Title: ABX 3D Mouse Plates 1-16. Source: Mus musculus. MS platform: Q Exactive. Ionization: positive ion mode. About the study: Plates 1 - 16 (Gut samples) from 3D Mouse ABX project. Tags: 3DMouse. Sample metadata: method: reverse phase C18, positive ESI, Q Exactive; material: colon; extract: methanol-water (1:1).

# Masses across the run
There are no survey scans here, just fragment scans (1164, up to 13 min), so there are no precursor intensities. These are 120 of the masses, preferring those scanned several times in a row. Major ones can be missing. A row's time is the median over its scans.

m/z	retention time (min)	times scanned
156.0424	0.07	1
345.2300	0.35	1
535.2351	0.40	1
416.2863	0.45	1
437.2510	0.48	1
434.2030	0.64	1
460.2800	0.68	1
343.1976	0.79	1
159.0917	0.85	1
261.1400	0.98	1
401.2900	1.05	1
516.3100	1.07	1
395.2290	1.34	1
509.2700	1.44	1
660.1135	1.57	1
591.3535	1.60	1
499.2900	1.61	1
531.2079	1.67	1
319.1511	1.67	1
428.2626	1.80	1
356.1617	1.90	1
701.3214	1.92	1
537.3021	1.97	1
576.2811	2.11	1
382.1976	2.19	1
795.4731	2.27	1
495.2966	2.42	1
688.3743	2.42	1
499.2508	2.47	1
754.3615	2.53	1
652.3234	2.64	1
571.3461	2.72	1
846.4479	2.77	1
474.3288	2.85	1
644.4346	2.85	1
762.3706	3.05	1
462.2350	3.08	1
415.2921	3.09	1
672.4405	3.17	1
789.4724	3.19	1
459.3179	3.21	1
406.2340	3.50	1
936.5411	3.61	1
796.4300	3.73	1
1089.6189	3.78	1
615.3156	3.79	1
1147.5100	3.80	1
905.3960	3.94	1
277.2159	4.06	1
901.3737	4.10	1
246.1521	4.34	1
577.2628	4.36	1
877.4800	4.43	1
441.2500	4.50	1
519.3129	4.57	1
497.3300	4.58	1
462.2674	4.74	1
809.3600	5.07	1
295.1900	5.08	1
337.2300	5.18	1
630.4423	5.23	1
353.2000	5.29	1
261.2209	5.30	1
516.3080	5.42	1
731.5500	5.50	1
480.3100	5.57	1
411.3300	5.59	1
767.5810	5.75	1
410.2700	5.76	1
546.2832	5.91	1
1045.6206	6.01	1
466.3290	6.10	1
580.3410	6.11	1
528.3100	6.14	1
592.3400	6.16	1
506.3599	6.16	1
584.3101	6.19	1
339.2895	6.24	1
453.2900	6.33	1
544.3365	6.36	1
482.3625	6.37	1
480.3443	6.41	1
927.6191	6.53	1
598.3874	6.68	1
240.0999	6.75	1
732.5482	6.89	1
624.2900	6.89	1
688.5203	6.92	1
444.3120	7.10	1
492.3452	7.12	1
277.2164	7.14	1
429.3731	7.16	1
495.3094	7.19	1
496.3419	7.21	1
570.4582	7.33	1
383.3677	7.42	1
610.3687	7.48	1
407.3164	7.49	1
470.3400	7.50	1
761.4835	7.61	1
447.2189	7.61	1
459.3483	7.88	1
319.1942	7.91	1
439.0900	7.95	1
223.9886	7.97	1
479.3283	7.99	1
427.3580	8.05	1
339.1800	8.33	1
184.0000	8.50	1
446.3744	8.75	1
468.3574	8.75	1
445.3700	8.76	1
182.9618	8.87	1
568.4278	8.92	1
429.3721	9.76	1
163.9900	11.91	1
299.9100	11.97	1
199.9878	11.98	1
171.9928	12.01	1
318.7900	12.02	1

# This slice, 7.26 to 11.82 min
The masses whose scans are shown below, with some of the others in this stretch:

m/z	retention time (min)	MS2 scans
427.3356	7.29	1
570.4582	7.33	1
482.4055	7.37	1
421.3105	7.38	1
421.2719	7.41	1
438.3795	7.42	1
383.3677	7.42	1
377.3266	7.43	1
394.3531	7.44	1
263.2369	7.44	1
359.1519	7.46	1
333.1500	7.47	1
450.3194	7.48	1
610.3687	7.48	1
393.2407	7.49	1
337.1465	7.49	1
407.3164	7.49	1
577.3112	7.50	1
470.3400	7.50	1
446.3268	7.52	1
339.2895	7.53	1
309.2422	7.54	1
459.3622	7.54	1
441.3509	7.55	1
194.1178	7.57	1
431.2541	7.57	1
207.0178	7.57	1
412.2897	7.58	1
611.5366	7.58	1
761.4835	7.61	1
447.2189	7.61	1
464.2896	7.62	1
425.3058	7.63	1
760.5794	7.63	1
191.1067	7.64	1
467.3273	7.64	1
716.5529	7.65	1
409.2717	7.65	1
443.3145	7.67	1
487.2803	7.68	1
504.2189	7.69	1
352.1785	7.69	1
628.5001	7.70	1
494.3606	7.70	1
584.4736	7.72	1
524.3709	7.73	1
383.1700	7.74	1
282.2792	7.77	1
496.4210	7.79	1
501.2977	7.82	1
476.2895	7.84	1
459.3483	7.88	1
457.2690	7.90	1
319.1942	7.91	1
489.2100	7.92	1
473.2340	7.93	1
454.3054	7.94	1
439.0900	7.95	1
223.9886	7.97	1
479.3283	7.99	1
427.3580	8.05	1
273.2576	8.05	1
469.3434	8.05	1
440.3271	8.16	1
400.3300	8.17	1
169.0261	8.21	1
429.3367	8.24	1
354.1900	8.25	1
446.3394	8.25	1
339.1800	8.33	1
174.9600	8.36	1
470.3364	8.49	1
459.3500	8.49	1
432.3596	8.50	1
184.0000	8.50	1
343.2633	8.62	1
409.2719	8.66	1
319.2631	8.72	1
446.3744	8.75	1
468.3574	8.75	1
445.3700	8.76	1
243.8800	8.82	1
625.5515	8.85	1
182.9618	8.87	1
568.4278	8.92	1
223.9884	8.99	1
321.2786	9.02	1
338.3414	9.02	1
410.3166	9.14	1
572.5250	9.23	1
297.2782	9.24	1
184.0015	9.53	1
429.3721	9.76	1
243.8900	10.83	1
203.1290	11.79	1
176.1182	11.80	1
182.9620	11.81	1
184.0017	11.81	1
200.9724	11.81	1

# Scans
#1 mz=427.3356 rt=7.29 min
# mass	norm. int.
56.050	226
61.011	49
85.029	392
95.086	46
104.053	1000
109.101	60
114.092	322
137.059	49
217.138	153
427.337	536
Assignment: Ion formula probably C24H47N2O2S+. This ion alone may not settle the call. Estimated probability 0.66.
Peak formulas, by exact mass:
427.337 precursor
217.138 C10H21N2OS+
137.059 C8H9O2+
114.092 C6H12NO+
109.101 C8H13+
104.053 C4H10NS+
95.086 C7H11+
85.029 C4H5O2+
61.011 C2H5S+
56.050 C3H6N+

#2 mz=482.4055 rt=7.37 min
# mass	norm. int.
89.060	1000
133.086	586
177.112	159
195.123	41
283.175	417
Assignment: Likely formula C25H52O7 ([M+NH4]+, ion C25H56NO7+). Estimated probability 0.89. Class: Organooxygen compounds.
Structure candidates for C25H52O7 [M+NH4]+, most likely first:
CCCCCCCCCCCCCOCCOCCOCCOCCOCCOCCO: 0.27
CCCCCCCCCCCC(C)OCCOCCOCCOCCOCCOCCO (in silico): 0.08
none of these: 0.65
Peak formulas, by exact mass:
283.175 C12H27O7+
195.123 C8H19O5+

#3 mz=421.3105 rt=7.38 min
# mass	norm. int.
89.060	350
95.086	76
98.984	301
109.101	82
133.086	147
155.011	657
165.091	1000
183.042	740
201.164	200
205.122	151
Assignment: Ion formula probably C29H41O2+. A better scan would help confirm this. Much of the strong signal is not assigned to this ion.

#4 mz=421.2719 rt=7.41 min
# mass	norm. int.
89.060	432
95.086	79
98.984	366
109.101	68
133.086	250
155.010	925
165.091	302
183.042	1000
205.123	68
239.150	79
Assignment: Formula candidates: C21H42O6P+ 0.78. The first would be C21H41O6P as [M+H]+. If C21H42O6P+: fragments: 205.123 C13H17O2+, 183.042 C5H12O5P+, 165.091 C10H13O2+, 155.010 C3H8O5P+, 109.101 C8H13+, 98.984 H4O4P+, 95.086 C7H11+.

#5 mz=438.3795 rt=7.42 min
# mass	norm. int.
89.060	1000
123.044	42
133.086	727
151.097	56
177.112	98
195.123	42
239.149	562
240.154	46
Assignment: Likely formula C23H48O6 ([M+NH4]+, ion C23H52NO6+). Estimated probability 0.89. Class: Organooxygen compounds.
Structure candidates for C23H48O6 [M+NH4]+, most likely first:
2-[2-[2-[2-(2-tridecoxyethoxy)ethoxy]ethoxy]ethoxy]ethanol, CCCCCCCCCCCCCOCCOCCOCCOCCOCCO: 0.20
CCCCCCCCCCCC(C)OCCOCCOCCOCCOCCO (in silico): 0.11
none of these: 0.69
Peak formulas, by exact mass:
239.149 C10H23O6+
195.123 C8H19O5+
151.097 C6H15O4+
123.044 C7H7O2+

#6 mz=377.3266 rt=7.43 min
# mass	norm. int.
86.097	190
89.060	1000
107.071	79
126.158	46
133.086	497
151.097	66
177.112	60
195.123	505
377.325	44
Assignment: Small ions: 133.086 C6H13O3+, 107.071 C4H11O3+, 89.060 C4H9O2+, 86.097 C5H12N+. Often a marker: 133.086 (polyethylene glycol unit), 89.060 (polyethylene glycol unit), 86.097 (leucine or isoleucine immonium); isomers are possible.

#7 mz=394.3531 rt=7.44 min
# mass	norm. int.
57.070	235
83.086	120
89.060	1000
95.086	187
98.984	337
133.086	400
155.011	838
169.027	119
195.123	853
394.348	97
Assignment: Ion formula probably C21H48NO5+. Estimated probability 0.67. Class: Organooxygen compounds.
Structure candidates for C21H44O5 [M+NH4]+, most likely first:
2-[2-[2-(2-tridecoxyethoxy)ethoxy]ethoxy]ethanol, CCCCCCCCCCCCCOCCOCCOCCOCCO: 0.27
2-[2-[2-(2-tridecan-7-yloxyethoxy)ethoxy]ethoxy]ethanol, CCCCCCC(CCCCCC)OCCOCCOCCOCCO: 0.04
CCCCCCCCCCCC(C)OCCOCCOCCOCCO (in silico): 0.04
none of these: 0.65
Peak formulas, by exact mass:
195.123 C8H19O5+
95.086 C7H11+
83.086 C6H11+
57.070 C4H9+

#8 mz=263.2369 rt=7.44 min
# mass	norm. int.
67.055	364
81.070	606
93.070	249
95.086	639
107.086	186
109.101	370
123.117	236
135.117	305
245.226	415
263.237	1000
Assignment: Composition C18H31O+; not identified further. Estimated probability 1.00. Class: Fatty Acyls.
Peak formulas, by exact mass:
263.237 precursor
245.226 C18H29+ (H2O lost)
135.117 C10H15+
123.117 C9H15+
109.101 C8H13+
107.086 C8H11+
95.086 C7H11+
93.070 C7H9+
81.070 C6H9+
67.055 C5H7+

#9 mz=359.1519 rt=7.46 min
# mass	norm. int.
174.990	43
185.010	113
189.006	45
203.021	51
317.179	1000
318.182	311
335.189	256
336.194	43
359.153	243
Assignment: Likely metal adduct ion. A better scan would help confirm this. Estimated probability 0.60.

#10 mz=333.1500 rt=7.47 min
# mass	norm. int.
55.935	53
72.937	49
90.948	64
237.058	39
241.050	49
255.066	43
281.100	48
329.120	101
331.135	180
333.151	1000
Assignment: Likely iron adduct ion: FeC16H27N3O+. Estimated probability 0.70.

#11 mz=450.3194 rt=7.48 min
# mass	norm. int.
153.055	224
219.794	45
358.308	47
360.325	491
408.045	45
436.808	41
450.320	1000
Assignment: Ion formula probably C24H45NNaO5+. A better scan would help confirm this. Estimated probability 0.72.
Peak formulas, by exact mass:
450.320 precursor
358.308 C22H41NNaO+ (C2H4O4 lost)
153.055 C8H9O3+

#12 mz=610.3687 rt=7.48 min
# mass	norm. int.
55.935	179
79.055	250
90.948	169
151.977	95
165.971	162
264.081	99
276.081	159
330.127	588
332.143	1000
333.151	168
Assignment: Small ions: 79.055 C6H7+.

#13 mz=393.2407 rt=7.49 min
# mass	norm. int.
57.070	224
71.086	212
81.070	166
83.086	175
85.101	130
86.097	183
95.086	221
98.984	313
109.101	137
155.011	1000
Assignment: Small ions: 109.101 C8H13+, 95.086 C7H11+, 86.097 C5H12N+, 85.101 C6H13+, 83.086 C6H11+, 81.070 C6H9+, 71.086 C5H11+, 57.070 C4H9+. Often a marker: 86.097 (leucine or isoleucine immonium); isomers are possible.

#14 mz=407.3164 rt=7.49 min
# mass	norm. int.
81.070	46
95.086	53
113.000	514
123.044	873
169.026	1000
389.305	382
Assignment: Likely formula C25H42O4 ([M+H]+, ion C25H43O4+). Much of the strong signal is not assigned to this ion.

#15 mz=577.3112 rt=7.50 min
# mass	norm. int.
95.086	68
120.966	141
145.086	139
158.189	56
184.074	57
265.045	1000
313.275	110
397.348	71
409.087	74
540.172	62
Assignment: Ion formula probably C26H51NaO10P+.
Peak formulas, by exact mass:
313.275 C19H37O3+
265.045 C7H15NaO7P+
145.086 C7H13O3+
95.086 C7H11+

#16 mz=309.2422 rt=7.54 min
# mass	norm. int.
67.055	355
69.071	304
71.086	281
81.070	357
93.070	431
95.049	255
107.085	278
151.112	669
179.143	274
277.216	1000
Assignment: Likely the lipid FA 18:3;O methyl ester (C19H32O3, [M+H]+). Estimated probability 0.75.
Peak formulas, by exact mass:
277.216 C18H29O2+ (CH4O lost)
179.143 C12H19O+
151.112 C10H15O+
107.085 C8H11+
95.049 C6H7O+
93.070 C7H9+
81.070 C6H9+
71.086 C5H11+
69.071 C5H9+
67.055 C5H7+

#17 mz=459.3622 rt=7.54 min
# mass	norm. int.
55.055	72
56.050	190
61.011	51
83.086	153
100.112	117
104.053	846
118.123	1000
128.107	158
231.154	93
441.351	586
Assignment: Likely formula C25H50N2O3S ([M+H]+, ion C25H51N2O3S+). Estimated probability 0.86. Class: Carboxylic acids and derivatives.
Structure candidates for C25H50N2O3S [M+H]+, most likely first:
CCCCCCCCCCCCCC(=O)NC(CCSC)C(=O)NC(CO)CC(C)C (in silico): 0.10
none of these: 0.90
Peak formulas, by exact mass:
441.351 C25H49N2O2S+ (H2O lost)
231.154 C11H23N2OS+
128.107 C7H14NO+
118.123 C6H16NO+
104.053 C4H10NS+
100.112 C6H14N+
83.086 C6H11+
61.011 C2H5S+
56.050 C3H6N+
55.055 C4H7+

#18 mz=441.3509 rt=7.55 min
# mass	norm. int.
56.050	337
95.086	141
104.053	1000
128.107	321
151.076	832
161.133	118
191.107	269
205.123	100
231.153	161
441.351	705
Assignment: Appears at about the same time as scan 17, and the two masses fit one molecule, C25H50N2O3S, as [M+H]+ there and [M+H-H2O]+ here. The ion is then C25H49N2O2S+.
Peak formulas, by exact mass:
441.351 precursor
231.153 C11H23N2OS+
205.123 C13H17O2+
191.107 C12H15O2+
161.133 C12H17+
151.076 C9H11O2+
128.107 C7H14NO+
104.053 C4H10NS+
95.086 C7H11+
56.050 C3H6N+

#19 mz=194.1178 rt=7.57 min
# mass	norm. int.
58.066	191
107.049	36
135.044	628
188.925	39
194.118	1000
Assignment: [M]+ of C11H16NO2; best candidate, uncertain: (4-carboxyphenyl)methyl-trimethylazanium, C[N+](C)(C)Cc1ccc(C(=O)O)cc1. Estimated probability 0.58.
Structure candidates for C11H16NO2 [M]+, most likely first:
(4-carboxyphenyl)methyl-trimethylazanium, C[N+](C)(C)Cc1ccc(C(=O)O)cc1: 0.58
(3-carboxyphenyl)methyl-trimethylazanium, C[N+](C)(C)Cc1cccc(C(=O)O)c1: 0.06
none of these: 0.36
Peak formulas, by exact mass:
194.118 precursor
135.044 C8H7O2+ (C3H9N lost)
107.049 C7H7O+ (C4H9NO lost)
58.066 C3H8N+

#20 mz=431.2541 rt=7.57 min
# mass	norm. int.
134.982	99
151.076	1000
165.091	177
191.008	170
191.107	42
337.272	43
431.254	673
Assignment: Ion formula probably C24H35N2O5+. A better scan would help confirm this. Estimated probability 0.88.
Peak formulas, by exact mass:
431.254 precursor
191.107 C12H15O2+
165.091 C10H13O2+
151.076 C9H11O2+

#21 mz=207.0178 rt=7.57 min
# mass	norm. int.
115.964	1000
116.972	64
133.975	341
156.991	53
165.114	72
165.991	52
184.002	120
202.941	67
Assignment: Likely inorganic or metal-containing ion. A better scan would help confirm this. Estimated probability 0.78.

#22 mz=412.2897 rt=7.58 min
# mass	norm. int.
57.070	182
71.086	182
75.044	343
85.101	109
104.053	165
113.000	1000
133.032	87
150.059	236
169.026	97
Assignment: Ion formula probably C23H42NO3S+. A better scan would help confirm this. Estimated probability 0.78.
Peak formulas, by exact mass:
150.059 C5H12NO2S+
133.032 C5H9O2S+
104.053 C4H10NS+
85.101 C6H13+
75.044 C3H7O2+
71.086 C5H11+
57.070 C4H9+

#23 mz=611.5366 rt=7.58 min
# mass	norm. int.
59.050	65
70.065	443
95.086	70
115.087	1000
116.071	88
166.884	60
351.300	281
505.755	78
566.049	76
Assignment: Likely formula C36H70N2O5 ([M+H]+, ion C36H71N2O5+). Estimated probability 0.95. Class: Carboxylic acids and derivatives.
Structure candidates for C36H70N2O5 [M+H]+, most likely first:
CCCCCCCCCCCCCC(CC(=O)NC(CCCN)C(=O)O)OC(=O)CCCCCCCCCCCC(C)C (in silico): 0.08
CC(C)CCCCCCCCCCCC(=O)OC(CCCCCCCCCCC(C)C)CC(=O)NC(CCCN)C(=O)O (in silico): 0.03
none of these: 0.89
Peak formulas, by exact mass:
351.300 C21H39N2O2+
116.071 C5H10NO2+
115.087 C5H11N2O+
95.086 C7H11+
70.065 C4H8N+
59.050 C3H7O+

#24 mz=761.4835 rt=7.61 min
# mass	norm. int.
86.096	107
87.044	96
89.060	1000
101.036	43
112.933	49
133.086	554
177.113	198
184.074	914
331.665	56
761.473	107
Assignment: Small ions: 133.086 C6H13O3+, 89.060 C4H9O2+, 87.044 C4H7O2+, 86.096 C5H12N+. Often a marker: 133.086 (polyethylene glycol unit), 89.060 (polyethylene glycol unit); isomers are possible.

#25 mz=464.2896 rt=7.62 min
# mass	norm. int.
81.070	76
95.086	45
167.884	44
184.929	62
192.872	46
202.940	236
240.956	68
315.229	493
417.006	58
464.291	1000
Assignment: Small ions: 95.086 C7H11+, 81.070 C6H9+.

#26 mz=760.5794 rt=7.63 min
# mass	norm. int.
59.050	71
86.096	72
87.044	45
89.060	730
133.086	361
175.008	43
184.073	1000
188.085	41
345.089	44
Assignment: Small ions: 133.086 C6H13O3+, 89.060 C4H9O2+, 86.096 C5H12N+, 59.050 C3H7O+. Often a marker: 133.086 (polyethylene glycol unit), 89.060 (polyethylene glycol unit); isomers are possible.

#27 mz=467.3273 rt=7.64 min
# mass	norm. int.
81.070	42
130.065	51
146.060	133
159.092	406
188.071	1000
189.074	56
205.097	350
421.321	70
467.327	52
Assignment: Tentatively the lipid FA 18:2 amide of tryptophan (C29H42N2O3, [M+H]+). Estimated probability 0.70.
Peak formulas, by exact mass:
467.327 precursor
421.321 C28H41N2O+ (CH2O2 lost)
205.097 C11H13N2O2+
188.071 C11H10NO2+
159.092 C10H11N2+
146.060 C9H8NO+
130.065 C9H8N+
81.070 C6H9+

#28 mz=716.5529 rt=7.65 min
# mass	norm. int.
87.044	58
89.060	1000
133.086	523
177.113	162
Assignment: Likely formula C36H74O12 ([M+NH4]+, ion C36H78NO12+). Estimated probability 0.76. Class: Organooxygen compounds.
Structure candidates for C36H74O12 [M+NH4]+, most likely first:
CCCCCCCCCCCCCCOCCOCCOCCOCCOCCOCCOCCOCCOCCOCCOCCO: 0.46
none of these: 0.54
Peak formulas, by exact mass:
177.113 C8H17O4+
133.086 C6H13O3+
89.060 C4H9O2+
87.044 C4H7O2+

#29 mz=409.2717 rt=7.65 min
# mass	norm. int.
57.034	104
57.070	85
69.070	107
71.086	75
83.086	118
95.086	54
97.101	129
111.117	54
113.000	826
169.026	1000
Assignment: Likely formula C20H41O6P ([M+H]+, ion C20H42O6P+). Estimated probability 0.90.
Structure candidates for C20H41O6P [M+H]+, most likely first:
CCCCCCCCCCCCCCCC1OCC(COP(=O)(O)OC)O1 (in silico): 0.19
none of these: 0.81
Peak formulas, by exact mass:
169.026 C4H10O5P+
113.000 CH6O4P+
111.117 C8H15+
97.101 C7H13+
95.086 C7H11+
83.086 C6H11+
71.086 C5H11+
69.070 C5H9+
57.070 C4H9+
57.034 C3H5O+

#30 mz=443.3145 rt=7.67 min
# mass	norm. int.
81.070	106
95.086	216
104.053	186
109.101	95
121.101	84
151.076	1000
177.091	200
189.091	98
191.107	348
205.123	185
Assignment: Likely formula C28H42O4 ([M+H]+, ion C28H43O4+). Estimated probability 0.92. Class: Prenol lipids.
Structure candidates for C28H42O4 [M+H]+, most likely first:
CC(=CCCC1(C)CCc2c(C)c(O)cc(C)c2O1)CCC=C(C)CCCC(C)C(=O)O: 0.14
CC(=CCCC1(C)CCc2cc(O)c(C)c(C)c2O1)CCC=C(C)CCCC(C)C(=O)O (in silico): 0.10
COC(=O)C(C)CCCC(C)=CCCC(C)=CCCC1(C)CCc2cc(O)cc(C)c2O1: 0.08
COc1cc(C)c2c(c1)CCC(C)(CCC=C(C)CCC=C(C)CCCC(C)C(=O)O)O2: 0.07
none of these: 0.61
Peak formulas, by exact mass:
205.123 C13H17O2+
191.107 C12H15O2+
189.091 C12H13O2+
177.091 C11H13O2+
151.076 C9H11O2+
121.101 C9H13+
109.101 C8H13+
95.086 C7H11+
81.070 C6H9+

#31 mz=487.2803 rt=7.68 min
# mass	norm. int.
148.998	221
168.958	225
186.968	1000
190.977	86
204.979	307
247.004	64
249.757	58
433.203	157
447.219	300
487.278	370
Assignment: Comes out with scan 30, and together they fit one molecule, C28H42O4, as [M+H]+ there and [M+2Na-H]+ here. Without that clue: Ion formula probably C23H45NaO7P+. A better scan would help confirm this. Much of the strong signal is not assigned to this ion.

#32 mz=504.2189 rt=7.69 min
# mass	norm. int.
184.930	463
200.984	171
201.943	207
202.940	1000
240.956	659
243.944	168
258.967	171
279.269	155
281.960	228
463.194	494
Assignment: Unknown.

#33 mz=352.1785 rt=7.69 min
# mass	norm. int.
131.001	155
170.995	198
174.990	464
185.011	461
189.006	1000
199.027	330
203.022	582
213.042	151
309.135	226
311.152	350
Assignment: Likely metal adduct ion. Estimated probability 0.76.

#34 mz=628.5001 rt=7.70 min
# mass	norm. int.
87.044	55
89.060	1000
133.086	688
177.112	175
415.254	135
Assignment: Tentatively CCCCCCCCCCCCCCOCCOCCOCCOCCOCCOCCOCCOCCOCCO or a related isomer (C32H66O10, [M+NH4]+). Estimated probability 0.66. Class: Organooxygen compounds.
Peak formulas, by exact mass:
415.254 C18H39O10+
177.112 C8H17O4+
133.086 C6H13O3+
89.060 C4H9O2+
87.044 C4H7O2+

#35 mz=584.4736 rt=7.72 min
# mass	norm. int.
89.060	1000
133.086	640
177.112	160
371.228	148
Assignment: Tentatively CCCCCCCCCCCCCCOCCOCCOCCOCCOCCOCCOCCOCCO or a related isomer (C30H62O9, [M+NH4]+). Estimated probability 0.60. Class: Organooxygen compounds.
Peak formulas, by exact mass:
371.228 C16H35O9+
177.112 C8H17O4+
133.086 C6H13O3+
89.060 C4H9O2+

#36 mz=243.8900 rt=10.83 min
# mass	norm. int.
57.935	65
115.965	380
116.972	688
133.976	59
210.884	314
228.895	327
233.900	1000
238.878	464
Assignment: Likely inorganic or metal-containing ion. Estimated probability 0.80.

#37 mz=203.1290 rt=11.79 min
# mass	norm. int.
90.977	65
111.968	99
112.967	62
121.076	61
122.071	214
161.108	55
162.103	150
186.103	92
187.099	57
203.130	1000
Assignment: Composition C11H15N4+; not identified further. This ion alone may not settle the call. Estimated probability 0.92.
Peak formulas, by exact mass:
203.130 precursor
187.099 C10H11N4+ (CH4 lost)
186.103 C11H12N3+ (NH3 lost)
162.103 C9H12N3+ (C2H3N lost)
161.108 C10H13N2+ (CH2N2 lost)
122.071 C6H8N3+ (C5H7N lost)
121.076 C7H9N2+ (C4H6N2 lost)

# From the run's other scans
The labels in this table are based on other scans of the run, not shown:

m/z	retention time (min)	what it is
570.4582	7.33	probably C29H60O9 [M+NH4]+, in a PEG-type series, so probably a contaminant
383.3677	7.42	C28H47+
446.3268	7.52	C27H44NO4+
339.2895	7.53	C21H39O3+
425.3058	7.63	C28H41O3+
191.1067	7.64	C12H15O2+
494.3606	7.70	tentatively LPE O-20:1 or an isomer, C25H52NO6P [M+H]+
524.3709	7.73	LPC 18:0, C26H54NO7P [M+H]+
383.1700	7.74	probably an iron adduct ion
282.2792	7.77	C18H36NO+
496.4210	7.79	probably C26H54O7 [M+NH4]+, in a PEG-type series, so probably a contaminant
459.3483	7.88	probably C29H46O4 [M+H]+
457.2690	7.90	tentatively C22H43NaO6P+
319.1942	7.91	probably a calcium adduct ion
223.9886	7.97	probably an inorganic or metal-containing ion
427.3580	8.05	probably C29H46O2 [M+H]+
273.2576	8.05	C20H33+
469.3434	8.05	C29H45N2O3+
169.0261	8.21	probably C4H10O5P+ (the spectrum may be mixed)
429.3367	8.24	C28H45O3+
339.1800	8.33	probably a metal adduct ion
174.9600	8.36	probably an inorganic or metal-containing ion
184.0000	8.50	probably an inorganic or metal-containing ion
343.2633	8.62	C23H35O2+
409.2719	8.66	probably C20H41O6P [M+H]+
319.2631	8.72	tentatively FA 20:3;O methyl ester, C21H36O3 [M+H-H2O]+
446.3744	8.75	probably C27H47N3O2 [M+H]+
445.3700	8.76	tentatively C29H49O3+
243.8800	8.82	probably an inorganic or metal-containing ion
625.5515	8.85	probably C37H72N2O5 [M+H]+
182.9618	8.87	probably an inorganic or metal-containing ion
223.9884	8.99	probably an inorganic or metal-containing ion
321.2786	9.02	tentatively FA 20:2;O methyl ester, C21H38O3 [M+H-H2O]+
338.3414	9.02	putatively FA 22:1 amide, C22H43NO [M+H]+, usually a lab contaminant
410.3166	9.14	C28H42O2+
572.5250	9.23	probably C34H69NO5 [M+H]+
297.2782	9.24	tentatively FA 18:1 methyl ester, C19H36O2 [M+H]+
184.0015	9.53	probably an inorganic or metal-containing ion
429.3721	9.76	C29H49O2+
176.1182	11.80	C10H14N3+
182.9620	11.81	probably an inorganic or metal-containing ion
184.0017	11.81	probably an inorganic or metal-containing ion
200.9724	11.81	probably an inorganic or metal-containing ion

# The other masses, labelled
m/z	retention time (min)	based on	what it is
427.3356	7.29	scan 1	tentatively C24H47N2O2S+
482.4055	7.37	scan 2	probably C25H52O7 [M+NH4]+, in a PEG-type series, so probably a contaminant
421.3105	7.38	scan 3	tentatively C29H41O2+ (the spectrum may be mixed)
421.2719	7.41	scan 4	unknown
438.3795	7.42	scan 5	probably C23H48O6 [M+NH4]+, in a PEG-type series, so probably a contaminant
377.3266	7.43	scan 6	unknown
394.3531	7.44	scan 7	tentatively C21H48NO5+, in a PEG-type series, so probably a contaminant
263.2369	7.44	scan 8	C18H31O+
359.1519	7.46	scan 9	probably a metal adduct ion
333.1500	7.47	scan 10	probably an iron adduct ion
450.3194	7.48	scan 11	tentatively C24H45NNaO5+
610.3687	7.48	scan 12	unknown
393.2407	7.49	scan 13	unknown
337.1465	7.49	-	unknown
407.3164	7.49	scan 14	probably C25H42O4 [M+H]+ (the spectrum may be mixed)
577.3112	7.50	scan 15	tentatively C26H51NaO10P+
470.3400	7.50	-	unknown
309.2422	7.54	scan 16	likely FA 18:3;O methyl ester, C19H32O3 [M+H]+
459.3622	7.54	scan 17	probably C25H50N2O3S [M+H]+
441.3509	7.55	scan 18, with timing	probably [M+H-H2O]+ of the molecule that gives 459.3622 (C25H50N2O3S)
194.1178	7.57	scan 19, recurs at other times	tentatively (4-carboxyphenyl)methyl-trimethylazanium, C11H16NO2 [M]+, usually a lab contaminant (perhaps background, or a peak's tail)
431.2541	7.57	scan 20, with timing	tentatively C24H35N2O5+, though it may just be [M+Na]+ of the molecule that gives 409.2717 (C20H41O6P)
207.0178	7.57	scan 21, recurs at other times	probably an inorganic or metal-containing ion (perhaps background, or a peak's tail)
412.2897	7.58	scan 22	tentatively C23H42NO3S+
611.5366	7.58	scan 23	probably C36H70N2O5 [M+H]+
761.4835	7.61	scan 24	unknown
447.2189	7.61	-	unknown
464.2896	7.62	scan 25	unknown
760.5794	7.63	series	likely a PEG-type polymer or detergent, one of a series 44.026 Da apart in neutral mass
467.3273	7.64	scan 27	tentatively FA 18:2 amide of tryptophan, C29H42N2O3 [M+H]+
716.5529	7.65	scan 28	probably C36H74O12 [M+NH4]+, in a PEG-type series, so probably a contaminant
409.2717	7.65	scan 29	probably C20H41O6P [M+H]+
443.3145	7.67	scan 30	probably C28H42O4 [M+H]+
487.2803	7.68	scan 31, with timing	tentatively C23H45NaO7P+ (the spectrum may be mixed), though it may just be [M+2Na-H]+ of the molecule that gives 443.3145 (C28H42O4)
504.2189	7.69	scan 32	unknown
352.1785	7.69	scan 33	probably a metal adduct ion
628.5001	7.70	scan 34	tentatively CCCCCCCCCCCCCCOCCOCCOCCOCCOCCOCCOCCOCCOCCO or an isomer, C32H66O10 [M+NH4]+, usually a lab contaminant
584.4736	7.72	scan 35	tentatively CCCCCCCCCCCCCCOCCOCCOCCOCCOCCOCCOCCOCCO or an isomer, C30H62O9 [M+NH4]+, usually a lab contaminant
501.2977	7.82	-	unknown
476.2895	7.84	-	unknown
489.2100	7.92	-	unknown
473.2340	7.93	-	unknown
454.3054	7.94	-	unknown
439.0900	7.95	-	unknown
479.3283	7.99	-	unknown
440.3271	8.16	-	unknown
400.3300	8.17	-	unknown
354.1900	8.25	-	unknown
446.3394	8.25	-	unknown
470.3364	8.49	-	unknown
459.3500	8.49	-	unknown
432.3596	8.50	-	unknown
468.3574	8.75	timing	probably [M+Na]+ of the molecule that gives 446.3744 (C27H47N3O2)
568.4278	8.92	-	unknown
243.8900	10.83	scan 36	probably an inorganic or metal-containing ion
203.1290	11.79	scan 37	probably C11H15N4+

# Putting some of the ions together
- At 7.54 min, 2 masses probably come from one molecule, C25H50N2O3S: 459.3622 [M+H]+ and 441.3509 [M+H-H2O]+.
- At 8.75 min, 2 masses probably come from one molecule, C27H47N3O2: 446.3744 [M+H]+ and 468.3574 [M+Na]+.